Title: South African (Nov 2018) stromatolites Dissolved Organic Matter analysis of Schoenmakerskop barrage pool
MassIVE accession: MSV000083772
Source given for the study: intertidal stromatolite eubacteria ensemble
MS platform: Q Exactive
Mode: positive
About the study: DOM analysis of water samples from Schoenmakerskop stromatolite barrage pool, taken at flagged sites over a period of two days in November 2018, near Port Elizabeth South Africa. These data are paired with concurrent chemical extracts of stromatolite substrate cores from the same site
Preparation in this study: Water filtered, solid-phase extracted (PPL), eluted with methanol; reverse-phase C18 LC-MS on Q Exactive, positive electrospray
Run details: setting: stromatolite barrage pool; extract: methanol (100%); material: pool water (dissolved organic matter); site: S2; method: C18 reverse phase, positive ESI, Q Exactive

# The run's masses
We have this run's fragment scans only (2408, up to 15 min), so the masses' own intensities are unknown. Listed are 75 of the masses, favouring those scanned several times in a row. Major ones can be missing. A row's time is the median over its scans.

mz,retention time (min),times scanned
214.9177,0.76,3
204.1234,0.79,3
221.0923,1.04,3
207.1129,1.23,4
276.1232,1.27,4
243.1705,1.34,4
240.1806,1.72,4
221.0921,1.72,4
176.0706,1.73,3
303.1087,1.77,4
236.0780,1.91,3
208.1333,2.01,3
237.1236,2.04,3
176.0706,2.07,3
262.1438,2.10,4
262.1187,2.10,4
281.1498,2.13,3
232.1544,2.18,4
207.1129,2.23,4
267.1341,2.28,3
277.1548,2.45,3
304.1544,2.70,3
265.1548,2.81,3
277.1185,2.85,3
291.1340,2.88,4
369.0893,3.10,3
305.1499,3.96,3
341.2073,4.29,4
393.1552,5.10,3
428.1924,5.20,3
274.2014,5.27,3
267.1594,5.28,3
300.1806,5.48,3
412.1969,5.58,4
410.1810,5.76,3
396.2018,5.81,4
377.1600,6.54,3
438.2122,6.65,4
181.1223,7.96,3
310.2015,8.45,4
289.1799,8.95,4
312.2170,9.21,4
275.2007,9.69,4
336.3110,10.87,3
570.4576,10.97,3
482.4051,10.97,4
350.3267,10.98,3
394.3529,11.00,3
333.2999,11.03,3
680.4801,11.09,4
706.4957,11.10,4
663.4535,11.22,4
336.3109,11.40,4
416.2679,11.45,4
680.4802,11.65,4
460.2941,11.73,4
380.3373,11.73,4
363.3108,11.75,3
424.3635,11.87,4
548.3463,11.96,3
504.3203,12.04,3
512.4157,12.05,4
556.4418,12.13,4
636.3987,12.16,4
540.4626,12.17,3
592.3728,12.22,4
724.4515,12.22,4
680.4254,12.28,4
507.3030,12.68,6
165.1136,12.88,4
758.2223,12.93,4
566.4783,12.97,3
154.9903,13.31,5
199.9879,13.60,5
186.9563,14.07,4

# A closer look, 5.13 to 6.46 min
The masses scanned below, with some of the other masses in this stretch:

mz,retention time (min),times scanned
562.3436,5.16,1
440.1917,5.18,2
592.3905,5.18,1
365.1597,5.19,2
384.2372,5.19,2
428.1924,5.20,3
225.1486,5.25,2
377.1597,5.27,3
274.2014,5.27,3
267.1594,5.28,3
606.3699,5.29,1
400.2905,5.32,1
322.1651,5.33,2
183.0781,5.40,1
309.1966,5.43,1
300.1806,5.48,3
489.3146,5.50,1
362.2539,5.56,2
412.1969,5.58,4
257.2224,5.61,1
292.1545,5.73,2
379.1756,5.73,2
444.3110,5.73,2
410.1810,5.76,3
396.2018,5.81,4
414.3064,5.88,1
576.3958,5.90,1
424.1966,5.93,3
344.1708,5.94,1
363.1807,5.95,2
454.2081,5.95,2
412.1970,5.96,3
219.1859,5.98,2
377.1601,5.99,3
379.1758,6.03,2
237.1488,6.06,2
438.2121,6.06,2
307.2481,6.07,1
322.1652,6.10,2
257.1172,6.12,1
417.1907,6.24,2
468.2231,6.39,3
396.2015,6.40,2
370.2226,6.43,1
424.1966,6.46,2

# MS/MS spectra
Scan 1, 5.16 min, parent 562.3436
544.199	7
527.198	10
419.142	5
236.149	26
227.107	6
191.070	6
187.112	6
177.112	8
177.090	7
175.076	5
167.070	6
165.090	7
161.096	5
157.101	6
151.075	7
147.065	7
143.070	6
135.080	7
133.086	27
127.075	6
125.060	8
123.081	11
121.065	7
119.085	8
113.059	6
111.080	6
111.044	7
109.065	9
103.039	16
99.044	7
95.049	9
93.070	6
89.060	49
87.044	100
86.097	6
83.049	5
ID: Ion formula C24H52NO13+; adduct and structure open. Class: Organooxygen compounds. This scan alone may not settle the call.
Fragment ions: 236.149 = C10H22NO5+; 227.107 = C15H15O2+; 191.070 = C11H11O3+; 187.112 = C13H15O+; 177.112 = C8H17O4+; 177.090 = C11H13O2+; 175.076 = C11H11O2+; 167.070 = C9H11O3+; 165.090 = C10H13O2+; 161.096 = C11H13O+; 157.101 = C12H13+; 151.075 = C9H11O2+; 147.065 = C6H11O4+; 143.070 = C7H11O3+; 135.080 = C9H11O+; 133.086 = C6H13O3+; 127.075 = C7H11O2+; 125.060 = C7H9O2+; 123.081 = C8H11O+; 121.065 = C8H9O+; 119.085 = C9H11+; 113.059 = C6H9O2+; 111.080 = C7H11O+; 111.044 = C6H7O2+; 109.065 = C7H9O+; 103.039 = C4H7O3+; 99.044 = C5H7O2+; 95.049 = C6H7O+; 93.070 = C7H9+; 89.060 = C4H9O2+; 87.044 = C4H7O2+; 83.049 = C5H7O+

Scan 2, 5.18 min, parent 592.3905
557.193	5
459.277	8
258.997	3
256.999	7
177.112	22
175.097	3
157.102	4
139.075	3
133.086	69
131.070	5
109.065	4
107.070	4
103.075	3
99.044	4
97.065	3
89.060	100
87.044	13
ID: Ion C26H58NO13+, likely [M+NH4]+ of C26H54O13; structure open. Class: Organooxygen compounds.
Fragment ions: 177.112 = C8H17O4+; 133.086 = C6H13O3+; 131.070 = C6H11O3+; 107.070 = C4H11O3+; 89.060 = C4H9O2+; 87.044 = C4H7O2+
Possible structures for C26H54O13 [M+NH4]+ (probability): 0.16 CCOCCOCCOCCOCCOCCOCCOCCOCCOCCOCCOCCOCCO; 0.09 OCCOCCOCCOCCOCCOCCCCOCCOCCOCCOCCOCCOCCO; 0.75 none of these

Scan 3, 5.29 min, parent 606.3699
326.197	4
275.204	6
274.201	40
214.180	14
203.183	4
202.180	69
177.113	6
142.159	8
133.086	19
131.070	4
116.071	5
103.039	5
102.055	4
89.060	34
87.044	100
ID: Ion formula C26H56NO14+; adduct and structure open. This scan alone may not settle the call.
Fragment ions: 326.197 = C17H28NO5+; 274.201 = C14H28NO4+; 214.180 = C12H24NO2+; 202.180 = C11H24NO2+; 177.113 = C8H17O4+; 133.086 = C6H13O3+; 131.070 = C6H11O3+; 103.039 = C4H7O3+; 89.060 = C4H9O2+; 87.044 = C4H7O2+

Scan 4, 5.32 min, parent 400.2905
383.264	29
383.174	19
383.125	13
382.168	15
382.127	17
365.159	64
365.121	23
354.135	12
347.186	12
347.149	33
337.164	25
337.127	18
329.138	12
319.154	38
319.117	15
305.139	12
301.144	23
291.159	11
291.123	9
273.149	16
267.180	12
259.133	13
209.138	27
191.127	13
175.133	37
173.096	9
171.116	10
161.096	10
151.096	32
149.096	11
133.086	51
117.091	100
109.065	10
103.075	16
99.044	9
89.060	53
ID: Ion formula probably C18H42NO8+. This spectrum alone may not be enough to confirm it.
Fragment ions: 383.264 = C18H39O8+; 267.180 = C12H27O6+; 209.138 = C9H21O5+; 191.127 = C9H19O4+; 175.133 = C9H19O3+; 173.096 = C12H13O+; 171.116 = C13H15+; 161.096 = C11H13O+; 151.096 = C6H15O4+; 149.096 = C10H13O+; 133.086 = C6H13O3+; 117.091 = C6H13O2+; 109.065 = C7H9O+; 103.075 = C5H11O2+; 99.044 = C5H7O2+; 89.060 = C4H9O2+

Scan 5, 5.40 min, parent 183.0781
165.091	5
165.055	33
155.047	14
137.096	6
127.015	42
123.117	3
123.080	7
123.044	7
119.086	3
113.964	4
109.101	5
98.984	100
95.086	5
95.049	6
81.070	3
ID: [M+H]+ of C6H15O4P; best candidate, uncertain: Triethyl phosphate, CCOP(=O)(OCC)OCC. This spectrum alone may not be enough to confirm it.
Fragment ions: 155.047 = C4H12O4P+; 127.015 = C2H8O4P+; 98.984 = H4O4P+; 95.049 = C6H7O+
Possible structures for C6H15O4P [M+H]+ (probability): 0.69 Triethyl phosphate, CCOP(=O)(OCC)OCC; 0.31 none of these

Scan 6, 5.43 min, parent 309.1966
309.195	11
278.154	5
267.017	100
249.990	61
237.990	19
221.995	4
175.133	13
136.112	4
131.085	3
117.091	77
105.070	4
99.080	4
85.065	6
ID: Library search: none. No formula scored well. Small ions: 85.065 C5H9O+.

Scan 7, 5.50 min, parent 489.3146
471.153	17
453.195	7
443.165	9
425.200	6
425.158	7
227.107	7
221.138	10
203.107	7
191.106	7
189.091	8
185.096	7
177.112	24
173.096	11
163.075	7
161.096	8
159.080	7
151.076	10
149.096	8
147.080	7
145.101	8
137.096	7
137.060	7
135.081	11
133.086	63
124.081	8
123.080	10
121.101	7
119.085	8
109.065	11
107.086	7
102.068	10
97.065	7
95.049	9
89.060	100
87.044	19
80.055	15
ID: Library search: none. No formula scored well. Small ions: 151.076 C9H11O2+, 149.096 C10H13O+, 145.101 C11H13+, 137.096 C9H13O+, 137.060 C8H9O2+, 135.081 C9H11O+, 133.086 C6H13O3+, 123.080 C8H11O+, 121.101 C9H13+, 119.085 C9H11+, 109.065 C7H9O+, 107.086 C8H11+, 97.065 C6H9O+, 95.049 C6H7O+, 89.060 C4H9O2+, 87.044 C4H7O2+.

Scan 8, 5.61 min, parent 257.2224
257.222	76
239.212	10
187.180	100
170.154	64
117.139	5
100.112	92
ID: Ion C14H29N2O2+, likely [M+H]+ of C14H28N2O2; structure open.
Fragment ions: 257.222 = C14H29N2O2+ (precursor); 239.212 = C14H27N2O+; 187.180 = C10H23N2O+; 170.154 = C10H20NO+; 117.139 = C6H17N2+; 100.112 = C6H14N+

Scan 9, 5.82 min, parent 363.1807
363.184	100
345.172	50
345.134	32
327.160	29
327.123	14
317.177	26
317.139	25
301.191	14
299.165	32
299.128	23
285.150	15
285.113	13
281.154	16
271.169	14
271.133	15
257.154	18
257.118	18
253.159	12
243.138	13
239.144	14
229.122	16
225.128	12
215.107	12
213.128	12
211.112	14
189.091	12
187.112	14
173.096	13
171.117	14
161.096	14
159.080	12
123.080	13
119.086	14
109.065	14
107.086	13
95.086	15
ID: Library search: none. No formula scored well. Losses from the precursor: 2 H2O to 327.160, C2H6O to 317.139, CH2O2 + H2O to 299.165. Small ions: 171.117 C13H15+, 123.080 C8H11O+, 119.086 C9H11+, 109.065 C7H9O+, 107.086 C8H11+, 95.086 C7H11+.

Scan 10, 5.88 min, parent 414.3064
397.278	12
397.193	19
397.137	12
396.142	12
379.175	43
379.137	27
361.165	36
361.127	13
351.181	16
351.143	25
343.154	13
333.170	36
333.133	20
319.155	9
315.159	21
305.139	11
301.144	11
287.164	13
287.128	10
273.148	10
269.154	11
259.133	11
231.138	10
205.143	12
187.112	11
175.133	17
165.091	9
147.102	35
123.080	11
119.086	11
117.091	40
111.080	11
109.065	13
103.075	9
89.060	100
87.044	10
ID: Ion C19H44NO8+, likely [M+NH4]+ of C19H40O8; structure open. Some main peaks are unassigned, so the spectrum may be mixed.

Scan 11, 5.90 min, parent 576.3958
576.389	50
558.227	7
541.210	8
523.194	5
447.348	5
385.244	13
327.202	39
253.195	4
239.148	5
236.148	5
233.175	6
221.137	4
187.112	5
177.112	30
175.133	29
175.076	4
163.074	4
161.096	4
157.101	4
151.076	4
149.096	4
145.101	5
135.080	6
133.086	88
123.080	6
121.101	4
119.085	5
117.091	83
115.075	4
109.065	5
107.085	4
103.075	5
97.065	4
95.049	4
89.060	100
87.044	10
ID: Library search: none. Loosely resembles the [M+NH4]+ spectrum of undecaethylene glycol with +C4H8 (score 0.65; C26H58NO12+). No formula scored well. Small ions: 135.080 C9H11O+, 133.086 C6H13O3+, 123.080 C8H11O+, 117.091 C6H13O2+, 109.065 C7H9O+, 89.060 C4H9O2+, 87.044 C4H7O2+.

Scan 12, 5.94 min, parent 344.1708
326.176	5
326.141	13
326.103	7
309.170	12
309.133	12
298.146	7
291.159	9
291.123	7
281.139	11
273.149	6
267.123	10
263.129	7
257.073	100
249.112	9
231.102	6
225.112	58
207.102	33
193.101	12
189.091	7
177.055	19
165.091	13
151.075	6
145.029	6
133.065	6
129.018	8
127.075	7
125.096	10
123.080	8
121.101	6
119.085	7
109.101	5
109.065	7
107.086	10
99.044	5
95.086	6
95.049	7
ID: Ion C16H26NO7+, likely [M+NH4]+ of C16H22O7; structure open.
Fragment ions: 309.133 = C16H21O6+; 291.123 = C16H19O5+; 281.139 = C15H21O5+; 267.123 = C14H19O5+; 249.112 = C14H17O4+; 231.102 = C14H15O3+; 225.112 = C12H17O4+; 207.102 = C12H15O3+; 193.101 = C15H13+; 189.091 = C12H13O2+; 177.055 = C10H9O3+; 165.091 = C10H13O2+; 151.075 = C9H11O2+; 145.029 = C9H5O2+; 133.065 = C9H9O+; 129.018 = C5H5O4+; 127.075 = C7H11O2+; 125.096 = C8H13O+; 123.080 = C8H11O+; 121.101 = C9H13+; 119.085 = C9H11+; 109.101 = C8H13+; 109.065 = C7H9O+; 107.086 = C8H11+; 99.044 = C5H7O2+; 95.086 = C7H11+; 95.049 = C6H7O+

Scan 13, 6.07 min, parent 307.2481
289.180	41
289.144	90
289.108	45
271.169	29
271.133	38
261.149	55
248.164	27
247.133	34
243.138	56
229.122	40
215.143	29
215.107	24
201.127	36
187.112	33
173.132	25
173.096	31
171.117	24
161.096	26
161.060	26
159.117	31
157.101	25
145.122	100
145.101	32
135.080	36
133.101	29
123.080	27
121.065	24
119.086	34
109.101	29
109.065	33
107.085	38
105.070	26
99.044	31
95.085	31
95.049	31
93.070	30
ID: Ion formula probably C16H35O5+. This spectrum alone may not be enough to confirm it.

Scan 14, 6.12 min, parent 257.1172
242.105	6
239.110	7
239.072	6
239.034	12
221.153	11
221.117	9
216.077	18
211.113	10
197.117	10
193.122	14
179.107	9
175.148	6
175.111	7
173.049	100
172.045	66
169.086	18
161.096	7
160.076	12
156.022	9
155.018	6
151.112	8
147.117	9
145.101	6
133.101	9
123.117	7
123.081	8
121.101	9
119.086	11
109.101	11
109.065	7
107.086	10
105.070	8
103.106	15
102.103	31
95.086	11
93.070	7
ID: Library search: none. No formula scored well. Small ions: 151.112 C10H15O+, 147.117 C11H15+, 145.101 C11H13+, 133.101 C10H13+, 123.081 C8H11O+, 121.101 C9H13+, 119.086 C9H11+, 109.101 C8H13+, 109.065 C7H9O+, 107.086 C8H11+, 105.070 C8H9+, 102.103 C4H12N3+, 95.086 C7H11+, 93.070 C7H9+.

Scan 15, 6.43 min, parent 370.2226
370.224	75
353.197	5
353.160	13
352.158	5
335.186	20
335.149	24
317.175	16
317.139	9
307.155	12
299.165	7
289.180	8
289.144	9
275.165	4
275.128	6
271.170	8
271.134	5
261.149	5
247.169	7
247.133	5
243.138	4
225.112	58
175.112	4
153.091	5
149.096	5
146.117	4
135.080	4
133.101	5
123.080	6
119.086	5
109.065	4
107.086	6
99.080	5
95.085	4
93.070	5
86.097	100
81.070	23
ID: Ion formula probably C19H32NO6+.
Fragment ions: 370.224 = C19H32NO6+ (precursor); 335.186 = C19H27O5+; 317.175 = C19H25O4+; 307.155 = C17H23O5+; 299.165 = C19H23O3+; 289.180 = C18H25O3+; 289.144 = C17H21O4+; 275.165 = C17H23O3+; 275.128 = C16H19O4+; 271.170 = C18H23O2+; 261.149 = C16H21O3+; 247.169 = C16H23O2+; 243.138 = C16H19O2+; 225.112 = C12H17O4+; 175.112 = C12H15O+; 153.091 = C9H13O2+; 149.096 = C10H13O+; 135.080 = C9H11O+; 133.101 = C10H13+; 123.080 = C8H11O+; 119.086 = C9H11+; 109.065 = C7H9O+; 107.086 = C8H11+; 99.080 = C6H11O+; 95.085 = C7H11+; 93.070 = C7H9+; 81.070 = C6H9+

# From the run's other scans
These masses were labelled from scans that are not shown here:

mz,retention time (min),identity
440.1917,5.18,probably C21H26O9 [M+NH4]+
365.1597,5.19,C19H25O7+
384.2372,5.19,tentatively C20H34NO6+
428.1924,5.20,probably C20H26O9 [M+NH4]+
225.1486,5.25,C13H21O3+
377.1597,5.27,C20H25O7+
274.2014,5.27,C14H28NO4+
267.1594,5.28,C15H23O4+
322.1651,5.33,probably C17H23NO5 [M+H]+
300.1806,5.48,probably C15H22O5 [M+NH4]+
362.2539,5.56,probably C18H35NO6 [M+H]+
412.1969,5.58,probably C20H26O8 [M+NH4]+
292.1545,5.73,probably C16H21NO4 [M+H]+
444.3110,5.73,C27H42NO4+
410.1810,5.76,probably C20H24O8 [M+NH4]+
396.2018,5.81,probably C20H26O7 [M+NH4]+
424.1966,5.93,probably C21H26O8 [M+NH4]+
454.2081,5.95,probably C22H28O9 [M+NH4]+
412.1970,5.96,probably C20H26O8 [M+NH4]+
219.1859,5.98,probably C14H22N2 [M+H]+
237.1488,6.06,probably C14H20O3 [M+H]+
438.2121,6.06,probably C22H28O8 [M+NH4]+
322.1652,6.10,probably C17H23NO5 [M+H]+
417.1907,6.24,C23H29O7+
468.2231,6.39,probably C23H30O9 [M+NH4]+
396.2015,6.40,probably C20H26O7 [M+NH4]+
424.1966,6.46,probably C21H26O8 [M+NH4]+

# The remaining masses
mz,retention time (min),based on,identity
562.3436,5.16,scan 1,"probably C24H52NO13+, in a PEG-type series, so probably a contaminant"
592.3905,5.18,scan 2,probably C26H54O13 [M+NH4]+
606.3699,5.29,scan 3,"probably C26H56NO14+, in a PEG-type series, so probably a contaminant"
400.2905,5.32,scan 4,tentatively C18H42NO8+
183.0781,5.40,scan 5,"tentatively Triethyl phosphate, C6H15O4P [M+H]+, usually a lab contaminant"
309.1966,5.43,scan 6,unknown
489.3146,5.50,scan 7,unknown
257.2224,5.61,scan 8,probably C14H28N2O2 [M+H]+
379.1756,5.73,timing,probably [M+H]+ of the molecule that gives 396.2018 (C20H26O7)
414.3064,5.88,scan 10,probably C19H40O8 [M+NH4]+ (the spectrum may be mixed)
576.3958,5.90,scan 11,unknown
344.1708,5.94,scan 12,probably C16H22O7 [M+NH4]+
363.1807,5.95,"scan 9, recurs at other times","unknown (perhaps background, or a peak's tail)"
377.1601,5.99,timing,probably [M+H-H2O]+ of the molecule that gives 412.1970 (C20H26O8)
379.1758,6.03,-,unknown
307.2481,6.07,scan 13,tentatively C16H35O5+
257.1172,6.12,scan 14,unknown
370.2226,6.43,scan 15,tentatively C19H32NO6+

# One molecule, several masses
- At 5.81 min, 2 masses probably come from one molecule, C20H26O7: 396.2018 [M+NH4]+ and 379.1756 [M+H]+.
- At 5.96 min, 2 masses probably come from one molecule, C20H26O8: 412.1970 [M+NH4]+ and 377.1601 [M+H-H2O]+.